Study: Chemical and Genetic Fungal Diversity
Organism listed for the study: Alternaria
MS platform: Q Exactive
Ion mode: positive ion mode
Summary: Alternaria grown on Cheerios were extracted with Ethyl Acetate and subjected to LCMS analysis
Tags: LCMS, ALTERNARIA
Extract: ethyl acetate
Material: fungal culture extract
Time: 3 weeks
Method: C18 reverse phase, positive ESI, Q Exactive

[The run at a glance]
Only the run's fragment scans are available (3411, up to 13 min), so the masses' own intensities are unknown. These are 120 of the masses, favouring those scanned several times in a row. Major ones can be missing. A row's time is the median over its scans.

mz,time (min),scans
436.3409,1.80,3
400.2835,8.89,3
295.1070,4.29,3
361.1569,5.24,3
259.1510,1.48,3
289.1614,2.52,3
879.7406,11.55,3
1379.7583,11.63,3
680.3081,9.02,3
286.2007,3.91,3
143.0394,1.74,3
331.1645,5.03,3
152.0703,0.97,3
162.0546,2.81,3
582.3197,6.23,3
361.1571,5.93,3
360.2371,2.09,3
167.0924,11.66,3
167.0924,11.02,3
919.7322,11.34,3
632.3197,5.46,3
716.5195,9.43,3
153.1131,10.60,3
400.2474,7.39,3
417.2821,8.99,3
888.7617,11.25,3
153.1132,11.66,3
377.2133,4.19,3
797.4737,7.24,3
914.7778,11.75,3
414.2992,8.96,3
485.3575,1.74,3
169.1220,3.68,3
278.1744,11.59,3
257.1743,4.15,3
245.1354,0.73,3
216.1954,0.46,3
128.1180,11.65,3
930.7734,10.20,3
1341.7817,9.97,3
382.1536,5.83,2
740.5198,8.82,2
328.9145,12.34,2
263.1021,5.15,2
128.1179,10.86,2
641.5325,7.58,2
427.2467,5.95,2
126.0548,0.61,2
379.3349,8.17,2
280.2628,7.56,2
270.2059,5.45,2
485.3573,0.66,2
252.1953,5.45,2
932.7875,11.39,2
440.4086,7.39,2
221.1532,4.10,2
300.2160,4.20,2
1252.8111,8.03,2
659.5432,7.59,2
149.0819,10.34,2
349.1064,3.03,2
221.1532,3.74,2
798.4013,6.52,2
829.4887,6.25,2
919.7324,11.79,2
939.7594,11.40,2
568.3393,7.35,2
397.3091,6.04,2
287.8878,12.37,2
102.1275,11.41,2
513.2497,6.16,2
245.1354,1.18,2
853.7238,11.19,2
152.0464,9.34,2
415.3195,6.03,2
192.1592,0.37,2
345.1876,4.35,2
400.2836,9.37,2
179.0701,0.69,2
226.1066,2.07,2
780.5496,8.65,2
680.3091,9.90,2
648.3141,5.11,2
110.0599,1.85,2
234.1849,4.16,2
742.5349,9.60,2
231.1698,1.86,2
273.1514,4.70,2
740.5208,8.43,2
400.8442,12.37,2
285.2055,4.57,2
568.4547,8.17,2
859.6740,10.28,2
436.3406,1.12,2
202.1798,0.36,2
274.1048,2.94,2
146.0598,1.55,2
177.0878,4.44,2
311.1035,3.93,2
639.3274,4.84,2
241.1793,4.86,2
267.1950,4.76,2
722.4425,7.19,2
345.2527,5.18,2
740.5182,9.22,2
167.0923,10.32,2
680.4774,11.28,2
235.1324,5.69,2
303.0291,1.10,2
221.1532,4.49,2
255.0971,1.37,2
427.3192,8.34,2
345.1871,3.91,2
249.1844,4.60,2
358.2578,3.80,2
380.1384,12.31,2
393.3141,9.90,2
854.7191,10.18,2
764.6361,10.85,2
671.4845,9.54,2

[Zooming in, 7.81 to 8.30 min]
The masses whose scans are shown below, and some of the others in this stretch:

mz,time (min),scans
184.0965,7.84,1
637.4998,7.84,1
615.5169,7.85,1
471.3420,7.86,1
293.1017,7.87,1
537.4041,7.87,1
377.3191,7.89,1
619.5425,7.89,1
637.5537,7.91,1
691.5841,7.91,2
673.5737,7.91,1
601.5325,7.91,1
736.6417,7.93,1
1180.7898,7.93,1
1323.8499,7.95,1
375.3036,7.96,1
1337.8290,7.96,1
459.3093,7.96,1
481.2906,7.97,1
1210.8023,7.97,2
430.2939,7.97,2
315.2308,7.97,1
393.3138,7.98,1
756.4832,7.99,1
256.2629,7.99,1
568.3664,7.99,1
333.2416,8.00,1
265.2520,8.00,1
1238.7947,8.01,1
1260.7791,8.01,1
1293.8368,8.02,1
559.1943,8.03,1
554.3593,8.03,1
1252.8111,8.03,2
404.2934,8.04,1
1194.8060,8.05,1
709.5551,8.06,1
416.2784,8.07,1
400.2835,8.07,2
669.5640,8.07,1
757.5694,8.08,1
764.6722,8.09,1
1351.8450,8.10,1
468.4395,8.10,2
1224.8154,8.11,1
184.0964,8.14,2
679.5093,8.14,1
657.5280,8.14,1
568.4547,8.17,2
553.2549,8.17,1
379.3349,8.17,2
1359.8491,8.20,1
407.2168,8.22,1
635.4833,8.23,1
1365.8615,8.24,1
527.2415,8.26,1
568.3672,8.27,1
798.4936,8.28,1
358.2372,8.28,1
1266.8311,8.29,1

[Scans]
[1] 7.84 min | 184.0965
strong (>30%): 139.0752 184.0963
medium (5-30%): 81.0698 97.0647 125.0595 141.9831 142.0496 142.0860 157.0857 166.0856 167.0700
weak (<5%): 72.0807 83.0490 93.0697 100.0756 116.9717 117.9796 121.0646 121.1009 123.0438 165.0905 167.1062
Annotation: Ion formula C9H14NO3+; adduct and structure open.
Peak assignments: 72.0807 = C4H10N+; 81.0698 = C6H9+; 83.0490 = C5H7O+; 93.0697 = C7H9+; 97.0647 = C6H9O+; 100.0756 = C5H10NO+; 121.0646 = C8H9O+; 123.0438 = C7H7O2+; 125.0595 = C7H9O2+; 139.0752 = C8H11O2+; 142.0496 = C6H8NO3+; 142.0860 = C7H12NO2+; 157.0857 = C8H13O3+; 166.0856 = C9H12NO2+; 167.0700 = C9H11O3+; 184.0963 = precursor

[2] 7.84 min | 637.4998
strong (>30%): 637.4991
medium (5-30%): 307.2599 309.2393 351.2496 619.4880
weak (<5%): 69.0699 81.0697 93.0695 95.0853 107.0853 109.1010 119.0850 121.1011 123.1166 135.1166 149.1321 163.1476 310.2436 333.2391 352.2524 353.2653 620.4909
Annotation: Candidate ion formulas, none certain: C36H70NaO7+ 0.54. Top candidate: [M+Na]+ of C36H70O7. Under C36H70NaO7+: fragment formulas: 619.4880 C36H68NaO6+, 353.2653 C19H38NaO4+, 351.2496 C19H36NaO4+, 333.2391 C19H34NaO3+, 309.2393 C17H34NaO3+, 307.2599 C18H36NaO2+, 163.1476 C12H19+, 149.1321 C11H17+, 135.1166 C10H15+, 123.1166 C9H15+, 121.1011 C9H13+, 119.0850 C9H11+, 109.1010 C8H13+, 107.0853 C8H11+, 95.0853 C7H11+, 93.0695 C7H9+, 81.0697 C6H9+, 69.0699 C5H9+. Precursor loses H2O to 619.4880.

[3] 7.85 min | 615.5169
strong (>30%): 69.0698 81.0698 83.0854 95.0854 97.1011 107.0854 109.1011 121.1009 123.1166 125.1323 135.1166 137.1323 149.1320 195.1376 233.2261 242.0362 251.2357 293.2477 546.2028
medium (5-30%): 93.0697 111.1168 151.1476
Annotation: Candidate ion formulas, none certain: C36H71O7+ 0.62. Top candidate: [M+H]+ of C36H70O7. Under C36H71O7+: assigned product ions: 293.2477 C19H33O2+, 251.2357 C17H31O+, 233.2261 C17H29+, 195.1376 C12H19O2+, 151.1476 C11H19+, 149.1320 C11H17+, 137.1323 C10H17+, 135.1166 C10H15+, 125.1323 C9H17+, 123.1166 C9H15+, 121.1009 C9H13+, 111.1168 C8H15+, 109.1011 C8H13+, 107.0854 C8H11+, 97.1011 C7H13+, 95.0854 C7H11+, 93.0697 C7H9+, 83.0854 C6H11+, 81.0698 C6H9+, 69.0698 C5H9+.

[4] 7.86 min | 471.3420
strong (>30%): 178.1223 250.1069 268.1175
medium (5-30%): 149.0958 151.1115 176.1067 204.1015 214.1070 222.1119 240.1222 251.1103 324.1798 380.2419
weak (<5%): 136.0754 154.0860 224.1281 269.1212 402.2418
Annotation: Candidate ion formulas, none certain: C25H47N2O6+ 0.17. Low-mass fragments fit 151.1115 C10H15O+, 149.0958 C10H13O+.

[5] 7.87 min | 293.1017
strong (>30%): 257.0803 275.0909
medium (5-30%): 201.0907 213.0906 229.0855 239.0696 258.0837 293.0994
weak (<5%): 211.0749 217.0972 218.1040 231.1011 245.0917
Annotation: C15H16O6, [M+H]+: Altenuene or an isomer (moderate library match). C1(O)CC2(C)OC(=O)c3c(O)cc(OC)cc3C2=CC1O.
Peak assignments: 213.0906 = C14H13O2+; 229.0855 = C14H13O3+; 231.1011 = C14H15O3+; 239.0696 = C15H11O3+; 257.0803 = C15H13O4+; 275.0909 = C15H15O5+; 293.0994 = precursor

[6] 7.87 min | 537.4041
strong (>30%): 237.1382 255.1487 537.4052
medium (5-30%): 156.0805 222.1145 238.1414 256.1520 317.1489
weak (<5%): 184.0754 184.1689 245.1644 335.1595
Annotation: Candidate ion formulas, none certain: C34H53N2O3+ 0.46. Low-mass fragments fit 156.0805 C11H10N+.

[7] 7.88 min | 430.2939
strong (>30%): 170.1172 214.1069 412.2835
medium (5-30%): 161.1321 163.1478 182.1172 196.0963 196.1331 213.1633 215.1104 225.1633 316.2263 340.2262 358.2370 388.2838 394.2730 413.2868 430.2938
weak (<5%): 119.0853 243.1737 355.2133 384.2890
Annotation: Level 2: C26H39NO4 | [M+H]+ | CCC(C)c1c(O)c(C(=O)C2C3C(C)CC(C)CC3C=CC2C2(C)OC2C)c(O)n1C.
Peak assignments: 119.0853 = C9H11+; 161.1321 = C12H17+; 163.1478 = C12H19+; 170.1172 = C9H16NO2+; 182.1172 = C10H16NO2+; 196.0963 = C10H14NO3+; 196.1331 = C11H18NO2+; 213.1633 = C16H21+; 214.1069 = C10H16NO4+; 225.1633 = C17H21+; 243.1737 = C17H23O+; 316.2263 = C20H30NO2+; 340.2262 = C22H30NO2+; 358.2370 = C22H32NO3+; 384.2890 = C25H38NO2+; 388.2838 = C24H38NO3+; 394.2730 = C26H36NO2+; 412.2835 = C26H38NO3+; 430.2938 = precursor

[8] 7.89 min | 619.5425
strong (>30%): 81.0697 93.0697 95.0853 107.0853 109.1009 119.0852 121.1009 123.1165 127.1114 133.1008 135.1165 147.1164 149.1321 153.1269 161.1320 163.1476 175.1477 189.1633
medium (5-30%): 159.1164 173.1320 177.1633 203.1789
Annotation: Formula only (level 4): ion C43H71O2+; adduct uncertain.
Peak assignments: 81.0697 = C6H9+; 93.0697 = C7H9+; 95.0853 = C7H11+; 107.0853 = C8H11+; 109.1009 = C8H13+; 119.0852 = C9H11+; 121.1009 = C9H13+; 123.1165 = C9H15+; 127.1114 = C8H15O+; 133.1008 = C10H13+; 135.1165 = C10H15+; 147.1164 = C11H15+; 149.1321 = C11H17+; 153.1269 = C10H17O+; 159.1164 = C12H15+; 161.1320 = C12H17+; 163.1476 = C12H19+; 173.1320 = C13H17+; 175.1477 = C13H19+; 177.1633 = C13H21+; 189.1633 = C14H21+; 203.1789 = C15H23+

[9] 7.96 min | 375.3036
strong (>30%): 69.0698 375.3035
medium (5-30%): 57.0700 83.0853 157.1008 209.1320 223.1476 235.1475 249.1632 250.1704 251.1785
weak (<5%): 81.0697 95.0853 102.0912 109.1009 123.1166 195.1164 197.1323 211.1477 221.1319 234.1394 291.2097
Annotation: Ion formula C28H39+; adduct and structure open.
Peak assignments: 57.0700 = C4H9+; 69.0698 = C5H9+; 81.0697 = C6H9+; 83.0853 = C6H11+; 95.0853 = C7H11+; 109.1009 = C8H13+; 123.1166 = C9H15+; 157.1008 = C12H13+; 195.1164 = C15H15+; 197.1323 = C15H17+; 209.1320 = C16H17+; 211.1477 = C16H19+; 221.1319 = C17H17+; 223.1476 = C17H19+; 235.1475 = C18H19+; 249.1632 = C19H21+; 250.1704 = C19H22+•; 251.1785 = C19H23+; 291.2097 = C22H27+; 375.3035 = precursor

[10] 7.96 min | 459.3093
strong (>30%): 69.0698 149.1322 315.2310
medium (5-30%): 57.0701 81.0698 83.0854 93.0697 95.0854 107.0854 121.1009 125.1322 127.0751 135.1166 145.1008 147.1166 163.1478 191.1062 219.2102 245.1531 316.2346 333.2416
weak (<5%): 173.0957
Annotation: Ion formula C28H43O5+; adduct and structure open.
Peak assignments: 57.0701 = C4H9+; 69.0698 = C5H9+; 81.0698 = C6H9+; 83.0854 = C6H11+; 93.0697 = C7H9+; 95.0854 = C7H11+; 107.0854 = C8H11+; 121.1009 = C9H13+; 125.1322 = C9H17+; 127.0751 = C7H11O2+; 135.1166 = C10H15+; 145.1008 = C11H13+; 147.1166 = C11H15+; 149.1322 = C11H17+; 163.1478 = C12H19+; 173.0957 = C12H13O+; 191.1062 = C12H15O2+; 219.2102 = C16H27+; 245.1531 = C16H21O2+; 315.2310 = C21H31O2+; 333.2416 = C21H33O3+

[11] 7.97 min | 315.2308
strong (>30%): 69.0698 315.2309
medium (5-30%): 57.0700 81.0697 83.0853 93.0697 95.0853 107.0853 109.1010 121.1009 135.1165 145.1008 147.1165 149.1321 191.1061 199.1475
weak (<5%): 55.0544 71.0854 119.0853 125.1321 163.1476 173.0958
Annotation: Ion formula C21H31O2+; adduct and structure open.
Peak assignments: 55.0544 = C4H7+; 57.0700 = C4H9+; 69.0698 = C5H9+; 71.0854 = C5H11+; 81.0697 = C6H9+; 83.0853 = C6H11+; 93.0697 = C7H9+; 95.0853 = C7H11+; 107.0853 = C8H11+; 109.1010 = C8H13+; 119.0853 = C9H11+; 121.1009 = C9H13+; 125.1321 = C9H17+; 135.1165 = C10H15+; 145.1008 = C11H13+; 147.1165 = C11H15+; 149.1321 = C11H17+; 163.1476 = C12H19+; 173.0958 = C12H13O+; 191.1061 = C12H15O2+; 199.1475 = C15H19+; 315.2309 = precursor

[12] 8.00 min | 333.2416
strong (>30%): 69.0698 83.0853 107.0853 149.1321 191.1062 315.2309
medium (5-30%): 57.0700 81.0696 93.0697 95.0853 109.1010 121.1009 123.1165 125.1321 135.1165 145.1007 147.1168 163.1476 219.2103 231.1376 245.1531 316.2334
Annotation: Ion formula C21H33O3+; adduct and structure open. Likely class: Prenol lipids.
Peak assignments: 57.0700 = C4H9+; 69.0698 = C5H9+; 81.0696 = C6H9+; 83.0853 = C6H11+; 93.0697 = C7H9+; 95.0853 = C7H11+; 107.0853 = C8H11+; 109.1010 = C8H13+; 121.1009 = C9H13+; 123.1165 = C9H15+; 125.1321 = C9H17+; 135.1165 = C10H15+; 145.1007 = C11H13+; 147.1168 = C11H15+; 149.1321 = C11H17+; 163.1476 = C12H19+; 191.1062 = C12H15O2+; 219.2103 = C16H27+; 231.1376 = C15H19O2+; 245.1531 = C16H21O2+; 315.2309 = C21H31O2+

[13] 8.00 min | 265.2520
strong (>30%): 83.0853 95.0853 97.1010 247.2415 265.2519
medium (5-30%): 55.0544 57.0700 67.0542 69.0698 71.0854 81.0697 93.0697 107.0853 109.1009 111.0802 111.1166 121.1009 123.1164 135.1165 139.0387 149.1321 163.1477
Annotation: C18H34O2, seen as [M+H-H2O]+: FA 18:1.
Peak assignments: 55.0544 = C4H7+; 57.0700 = C4H9+; 67.0542 = C5H7+; 69.0698 = C5H9+; 71.0854 = C5H11+; 81.0697 = C6H9+; 83.0853 = C6H11+; 93.0697 = C7H9+; 95.0853 = C7H11+; 97.1010 = C7H13+; 107.0853 = C8H11+; 109.1009 = C8H13+; 111.0802 = C7H11O+; 111.1166 = C8H15+; 121.1009 = C9H13+; 123.1164 = C9H15+; 135.1165 = C10H15+; 149.1321 = C11H17+; 163.1477 = C12H19+; 247.2415 = C18H31+; 265.2519 = precursor

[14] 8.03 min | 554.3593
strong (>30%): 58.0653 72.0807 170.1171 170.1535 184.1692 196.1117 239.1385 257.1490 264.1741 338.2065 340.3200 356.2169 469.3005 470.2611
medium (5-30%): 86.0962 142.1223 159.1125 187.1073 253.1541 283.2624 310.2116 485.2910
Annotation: Low-mass fragments fit 170.1535 C10H20NO+, 170.1171 C9H16NO2+, 159.1125 C7H15N2O2+, 142.1223 C8H16NO+, 86.0962 C5H12N+, 72.0807 C4H10N+, 58.0653 C3H8N+. Often a marker: 86.0962 (leucine or isoleucine immonium); isomers are possible.

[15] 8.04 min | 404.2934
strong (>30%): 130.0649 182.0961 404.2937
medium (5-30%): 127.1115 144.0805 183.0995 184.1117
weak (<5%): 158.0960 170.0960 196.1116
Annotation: C28H38NO+; most likely C28H37NO as [M+H]+. No structure assigned.
Peak assignments: 127.1115 = C8H15O+; 130.0649 = C9H8N+; 144.0805 = C10H10N+; 158.0960 = C11H12N+; 170.0960 = C12H12N+; 182.0961 = C13H12N+; 184.1117 = C13H14N+; 404.2937 = precursor
Ranked candidates for C28H37NO [M+H]+: CC(C)(O)C1CC=C2C(CCC3(C)C2CCC2Cc4c([nH]c5ccccc45)C23C)C1 0.07; CC(C)=CC1CC2(C)C(CCC3(C)C2CCC2Cc4c([nH]c5ccccc45)C23C)O1 0.04; none of these 0.89

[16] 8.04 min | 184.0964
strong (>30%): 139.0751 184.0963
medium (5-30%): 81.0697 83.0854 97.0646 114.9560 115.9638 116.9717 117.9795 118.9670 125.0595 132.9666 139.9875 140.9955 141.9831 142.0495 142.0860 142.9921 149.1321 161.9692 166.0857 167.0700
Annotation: Ion formula C9H14NO3+; adduct and structure open.
Peak assignments: 81.0697 = C6H9+; 83.0854 = C6H11+; 97.0646 = C6H9O+; 125.0595 = C7H9O2+; 139.0751 = C8H11O2+; 142.0495 = C6H8NO3+; 142.0860 = C7H12NO2+; 166.0857 = C9H12NO2+; 167.0700 = C9H11O3+; 184.0963 = precursor

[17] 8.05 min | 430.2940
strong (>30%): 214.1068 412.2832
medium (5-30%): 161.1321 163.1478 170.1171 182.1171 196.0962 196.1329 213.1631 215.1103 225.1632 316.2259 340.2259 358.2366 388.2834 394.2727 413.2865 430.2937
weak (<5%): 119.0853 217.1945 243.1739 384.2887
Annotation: C26H39NO4, [M+H]+, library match (level 2). SMILES CCC(C)c1c(O)c(C(=O)C2C3C(C)CC(C)CC3C=CC2C2(C)OC2C)c(O)n1C.
Peak assignments: 119.0853 = C9H11+; 161.1321 = C12H17+; 163.1478 = C12H19+; 170.1171 = C9H16NO2+; 182.1171 = C10H16NO2+; 196.0962 = C10H14NO3+; 196.1329 = C11H18NO2+; 213.1631 = C16H21+; 214.1068 = C10H16NO4+; 217.1945 = C16H25+; 225.1632 = C17H21+; 243.1739 = C17H23O+; 316.2259 = C20H30NO2+; 340.2259 = C22H30NO2+; 358.2366 = C22H32NO3+; 384.2887 = C25H38NO2+; 388.2834 = C24H38NO3+; 394.2727 = C26H36NO2+; 412.2832 = C26H38NO3+; 430.2937 = precursor

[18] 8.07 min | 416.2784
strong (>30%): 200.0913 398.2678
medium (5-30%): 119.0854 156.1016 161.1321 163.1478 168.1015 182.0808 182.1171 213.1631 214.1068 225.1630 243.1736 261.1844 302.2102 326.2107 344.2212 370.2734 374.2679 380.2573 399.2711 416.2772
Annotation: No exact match. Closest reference: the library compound, CCC(C)c1c(O)c(C(=O)C2C3C(C)CC(C)CC3C=CC2C2(C)OC2C)c(O)n1C ([M+H]+ 430.2952), shifted by -14.0157 (-CH2). (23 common, 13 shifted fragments) Likely C25H37NO4, observed as [M+H]+. Suggests one CH2 fewer (demethylated form or lower homolog). The link is tentative.
Peak assignments: 119.0854 = C9H11+; 156.1016 = C8H14NO2+; 161.1321 = C12H17+; 163.1478 = C12H19+; 168.1015 = C9H14NO2+; 182.0808 = C9H12NO3+; 182.1171 = C10H16NO2+; 200.0913 = C9H14NO4+; 213.1631 = C16H21+; 214.1068 = C10H16NO4+; 225.1630 = C17H21+; 243.1736 = C17H23O+; 261.1844 = C17H25O2+; 302.2102 = C19H28NO2+; 326.2107 = C21H28NO2+; 344.2212 = C21H30NO3+; 370.2734 = C24H36NO2+; 374.2679 = C23H36NO3+; 380.2573 = C25H34NO2+; 398.2678 = C25H36NO3+; 416.2772 = precursor

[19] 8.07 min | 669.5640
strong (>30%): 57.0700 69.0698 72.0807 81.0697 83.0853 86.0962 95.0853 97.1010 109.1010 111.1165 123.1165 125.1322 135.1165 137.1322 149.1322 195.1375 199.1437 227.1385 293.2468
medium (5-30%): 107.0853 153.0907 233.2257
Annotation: Low-mass fragments fit 153.0907 C9H13O2+, 149.1322 C11H17+, 137.1322 C10H17+, 135.1165 C10H15+, 125.1322 C9H17+, 123.1165 C9H15+, 111.1165 C8H15+, 109.1010 C8H13+, 107.0853 C8H11+, 97.1010 C7H13+, 95.0853 C7H11+, 86.0962 C5H12N+, 83.0853 C6H11+, 81.0697 C6H9+, 72.0807 C4H10N+, 69.0698 C5H9+, 57.0700 C4H9+. Often a marker: 86.0962 (leucine or isoleucine immonium); isomers are possible.

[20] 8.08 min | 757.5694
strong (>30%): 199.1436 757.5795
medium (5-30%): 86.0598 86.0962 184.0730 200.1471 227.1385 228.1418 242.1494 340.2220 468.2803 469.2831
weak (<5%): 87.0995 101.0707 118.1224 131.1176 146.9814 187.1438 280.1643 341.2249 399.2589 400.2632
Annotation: Low-mass fragments fit 131.1176 C6H15N2O+, 118.1224 C6H16NO+, 101.0707 C4H9N2O+, 86.0962 C5H12N+, 86.0598 C4H8NO+.

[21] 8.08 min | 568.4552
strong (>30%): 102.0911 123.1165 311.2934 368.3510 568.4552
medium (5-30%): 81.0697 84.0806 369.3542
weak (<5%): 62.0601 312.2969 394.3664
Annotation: C33H62NO6+; most likely C33H61NO6 as [M+H]+. No structure assigned. Likely class: Fatty Acyls.
Peak assignments: 62.0601 = C2H8NO+; 81.0697 = C6H9+; 84.0806 = C5H10N+; 102.0911 = C5H12NO+; 123.1165 = C9H15+; 311.2934 = C20H39O2+; 368.3510 = C23H46NO2+; 394.3664 = C25H48NO2+; 568.4552 = precursor
Ranked candidates for C33H61NO6 [M+H]+: CCCCCCCCCCCCCCCCCC(=O)OCCN1C(C)(C)CC(OC(=O)CCC(=O)O)CC1(C)C (in silico) 0.22; none of these 0.78

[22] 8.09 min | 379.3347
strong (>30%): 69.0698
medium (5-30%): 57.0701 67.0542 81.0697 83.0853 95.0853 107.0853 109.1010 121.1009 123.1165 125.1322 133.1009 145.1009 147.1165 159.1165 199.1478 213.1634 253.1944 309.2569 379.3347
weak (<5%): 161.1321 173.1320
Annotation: Ion formula C28H43+; adduct and structure open. Likely class: Steroids and steroid derivatives.
Peak assignments: 57.0701 = C4H9+; 67.0542 = C5H7+; 69.0698 = C5H9+; 81.0697 = C6H9+; 83.0853 = C6H11+; 95.0853 = C7H11+; 107.0853 = C8H11+; 109.1010 = C8H13+; 121.1009 = C9H13+; 123.1165 = C9H15+; 125.1322 = C9H17+; 133.1009 = C10H13+; 145.1009 = C11H13+; 147.1165 = C11H15+; 159.1165 = C12H15+; 161.1321 = C12H17+; 173.1320 = C13H17+; 199.1478 = C15H19+; 213.1634 = C16H21+; 253.1944 = C19H25+; 309.2569 = C23H33+; 379.3347 = precursor
Ranked candidates: Ergosterol, CC(C)C(C)C=CC(C)C1CCC2C3=CC=C4CC(O)CCC4(C)C3CCC21C as [M+H-H2O]+ 0.26; CC(C)C(C)C=CC(C)C1CCC2C3C(O)C=C4CC(O)CCC4(C)C3CCC12C as [M+H-2H2O]+ 0.08; CC1=C(C=CC2=CCCC3(C)C2CCC3C(C)C=CC(C)C(C)C)CC(O)CC1 as [M+H-H2O]+ 0.04; ergosta-7,22-diene-3beta,6beta-diol, CC(C)C(C)C=CC(C)C1CCC2C3=CC(O)C4CC(O)CCC4(C)C3CCC21C as [M+H-2H2O]+ 0.03; none of these 0.59

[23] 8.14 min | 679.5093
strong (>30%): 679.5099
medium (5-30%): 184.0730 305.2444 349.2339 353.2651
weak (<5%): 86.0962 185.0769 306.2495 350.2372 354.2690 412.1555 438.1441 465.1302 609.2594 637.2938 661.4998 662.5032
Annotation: Precursor loses H2O to 661.4998. Low-mass fragments fit 86.0962 C5H12N+.

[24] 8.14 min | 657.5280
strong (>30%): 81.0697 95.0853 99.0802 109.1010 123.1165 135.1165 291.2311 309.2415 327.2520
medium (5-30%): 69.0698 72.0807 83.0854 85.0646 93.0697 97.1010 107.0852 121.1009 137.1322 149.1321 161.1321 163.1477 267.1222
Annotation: Low-mass fragments fit 163.1477 C12H19+, 161.1321 C12H17+, 149.1321 C11H17+, 137.1322 C10H17+, 135.1165 C10H15+, 123.1165 C9H15+, 121.1009 C9H13+, 109.1010 C8H13+, 107.0852 C8H11+, 99.0802 C6H11O+, 97.1010 C7H13+, 95.0853 C7H11+, 93.0697 C7H9+, 85.0646 C5H9O+, 83.0854 C6H11+, 81.0697 C6H9+, 72.0807 C4H10N+, 69.0698 C5H9+.

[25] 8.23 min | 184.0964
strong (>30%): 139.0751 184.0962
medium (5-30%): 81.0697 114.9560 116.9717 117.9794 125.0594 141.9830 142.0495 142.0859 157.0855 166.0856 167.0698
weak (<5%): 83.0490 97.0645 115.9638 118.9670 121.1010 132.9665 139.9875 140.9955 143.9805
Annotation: Ion formula C9H14NO3+; adduct and structure open.
Peak assignments: 81.0697 = C6H9+; 83.0490 = C5H7O+; 97.0645 = C6H9O+; 125.0594 = C7H9O2+; 139.0751 = C8H11O2+; 142.0495 = C6H8NO3+; 142.0859 = C7H12NO2+; 157.0855 = C8H13O3+; 166.0856 = C9H12NO2+; 167.0698 = C9H11O3+; 184.0962 = precursor
Ranked candidates for C9H13NO3 [M+H]+: 3-Aipta, CC(=O)C1=C(O)C(C(C)C)NC1=O 0.10; none of these 0.90

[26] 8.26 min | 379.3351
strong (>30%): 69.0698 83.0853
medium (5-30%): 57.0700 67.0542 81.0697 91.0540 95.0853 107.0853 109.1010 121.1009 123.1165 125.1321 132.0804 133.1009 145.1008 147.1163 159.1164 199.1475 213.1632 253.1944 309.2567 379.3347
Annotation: Ion formula C28H43+; adduct and structure open.
Peak assignments: 57.0700 = C4H9+; 67.0542 = C5H7+; 69.0698 = C5H9+; 81.0697 = C6H9+; 83.0853 = C6H11+; 91.0540 = C7H7+; 95.0853 = C7H11+; 107.0853 = C8H11+; 109.1010 = C8H13+; 121.1009 = C9H13+; 123.1165 = C9H15+; 125.1321 = C9H17+; 133.1009 = C10H13+; 145.1008 = C11H13+; 147.1163 = C11H15+; 159.1164 = C12H15+; 199.1475 = C15H19+; 213.1632 = C16H21+; 253.1944 = C19H25+; 309.2567 = C23H33+; 379.3347 = precursor
Ranked candidates: Ergosterol, CC(C)C(C)C=CC(C)C1CCC2C3=CC=C4CC(O)CCC4(C)C3CCC21C as [M+H-H2O]+ 0.26; CC(C)C(C)C=CC(C)C1CCC2C3C(O)C=C4CC(O)CCC4(C)C3CCC12C as [M+H-2H2O]+ 0.08; CC1=C(C=CC2=CCCC3(C)C2CCC3C(C)C=CC(C)C(C)C)CC(O)CC1 as [M+H-H2O]+ 0.04; ergosta-7,22-diene-3beta,6beta-diol, CC(C)C(C)C=CC(C)C1CCC2C3=CC(O)C4CC(O)CCC4(C)C3CCC21C as [M+H-2H2O]+ 0.03; none of these 0.59

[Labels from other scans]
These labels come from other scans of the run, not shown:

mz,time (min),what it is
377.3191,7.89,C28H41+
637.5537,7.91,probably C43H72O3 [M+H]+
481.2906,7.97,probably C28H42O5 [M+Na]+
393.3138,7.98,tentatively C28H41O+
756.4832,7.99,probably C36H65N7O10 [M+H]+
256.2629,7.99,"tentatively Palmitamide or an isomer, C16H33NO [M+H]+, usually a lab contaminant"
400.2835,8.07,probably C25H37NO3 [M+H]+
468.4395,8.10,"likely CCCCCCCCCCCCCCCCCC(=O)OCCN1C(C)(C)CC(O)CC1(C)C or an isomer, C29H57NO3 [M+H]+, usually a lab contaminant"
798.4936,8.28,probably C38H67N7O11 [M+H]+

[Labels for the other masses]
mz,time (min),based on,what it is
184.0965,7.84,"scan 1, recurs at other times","C9H14NO3+ (perhaps background, or a peak's tail)"
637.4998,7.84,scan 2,no label
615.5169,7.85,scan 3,no label
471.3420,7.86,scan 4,no label
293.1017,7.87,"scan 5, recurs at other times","tentatively Altenuene or an isomer, C15H16O6 [M+H]+ (perhaps background, or a peak's tail)"
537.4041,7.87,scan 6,no label
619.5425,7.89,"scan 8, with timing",probably [M+H-H2O]+ of the molecule that gives 637.5537 (C43H72O3)
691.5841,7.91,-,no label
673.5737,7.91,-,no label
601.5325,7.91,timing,probably [M+H-2H2O]+ of the molecule that gives 637.5537 (C43H72O3)
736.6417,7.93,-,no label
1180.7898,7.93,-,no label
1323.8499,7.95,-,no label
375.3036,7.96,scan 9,C28H39+
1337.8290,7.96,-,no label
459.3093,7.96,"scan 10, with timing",probably [M+H]+ of the molecule that gives 481.2906 (C28H42O5)
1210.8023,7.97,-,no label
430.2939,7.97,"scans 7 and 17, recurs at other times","putatively CCC(C)c1c(O)c(C(=O)C2C3C(C)CC(C)CC3C=CC2C2(C)OC2C)c(O)n1C, C26H39NO4 [M+H]+ (perhaps background, or a peak's tail)"
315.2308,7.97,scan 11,C21H31O2+
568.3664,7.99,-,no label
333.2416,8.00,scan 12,C21H33O3+
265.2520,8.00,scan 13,"putatively FA 18:1, C18H34O2 [M+H-H2O]+"
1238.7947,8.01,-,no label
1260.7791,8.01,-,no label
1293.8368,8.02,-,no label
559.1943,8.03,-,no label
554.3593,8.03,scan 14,no label
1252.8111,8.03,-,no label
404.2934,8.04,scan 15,probably C28H37NO [M+H]+
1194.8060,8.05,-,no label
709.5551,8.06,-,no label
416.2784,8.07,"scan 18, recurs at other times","probably C25H37NO4 [M+H]+ (perhaps background, or a peak's tail)"
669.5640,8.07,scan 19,no label
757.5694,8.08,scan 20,no label
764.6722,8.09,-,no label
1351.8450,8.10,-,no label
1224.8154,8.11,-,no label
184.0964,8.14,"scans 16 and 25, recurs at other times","C9H14NO3+ (perhaps background, or a peak's tail)"
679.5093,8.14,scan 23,no label
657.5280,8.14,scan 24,no label
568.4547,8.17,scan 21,probably C33H61NO6 [M+H]+
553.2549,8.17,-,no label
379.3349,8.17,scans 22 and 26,C28H43+
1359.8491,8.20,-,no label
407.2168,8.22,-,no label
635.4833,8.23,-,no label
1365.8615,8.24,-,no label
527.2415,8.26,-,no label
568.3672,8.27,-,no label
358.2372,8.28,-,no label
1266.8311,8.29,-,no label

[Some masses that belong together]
- At 7.91 min, 3 masses probably come from one molecule, C43H72O3: 637.5537 [M+H]+, 619.5425 [M+H-H2O]+ and 601.5325 [M+H-2H2O]+.
- At 7.97 min, 2 masses probably come from one molecule, C28H42O5: 481.2906 [M+Na]+ and 459.3093 [M+H]+.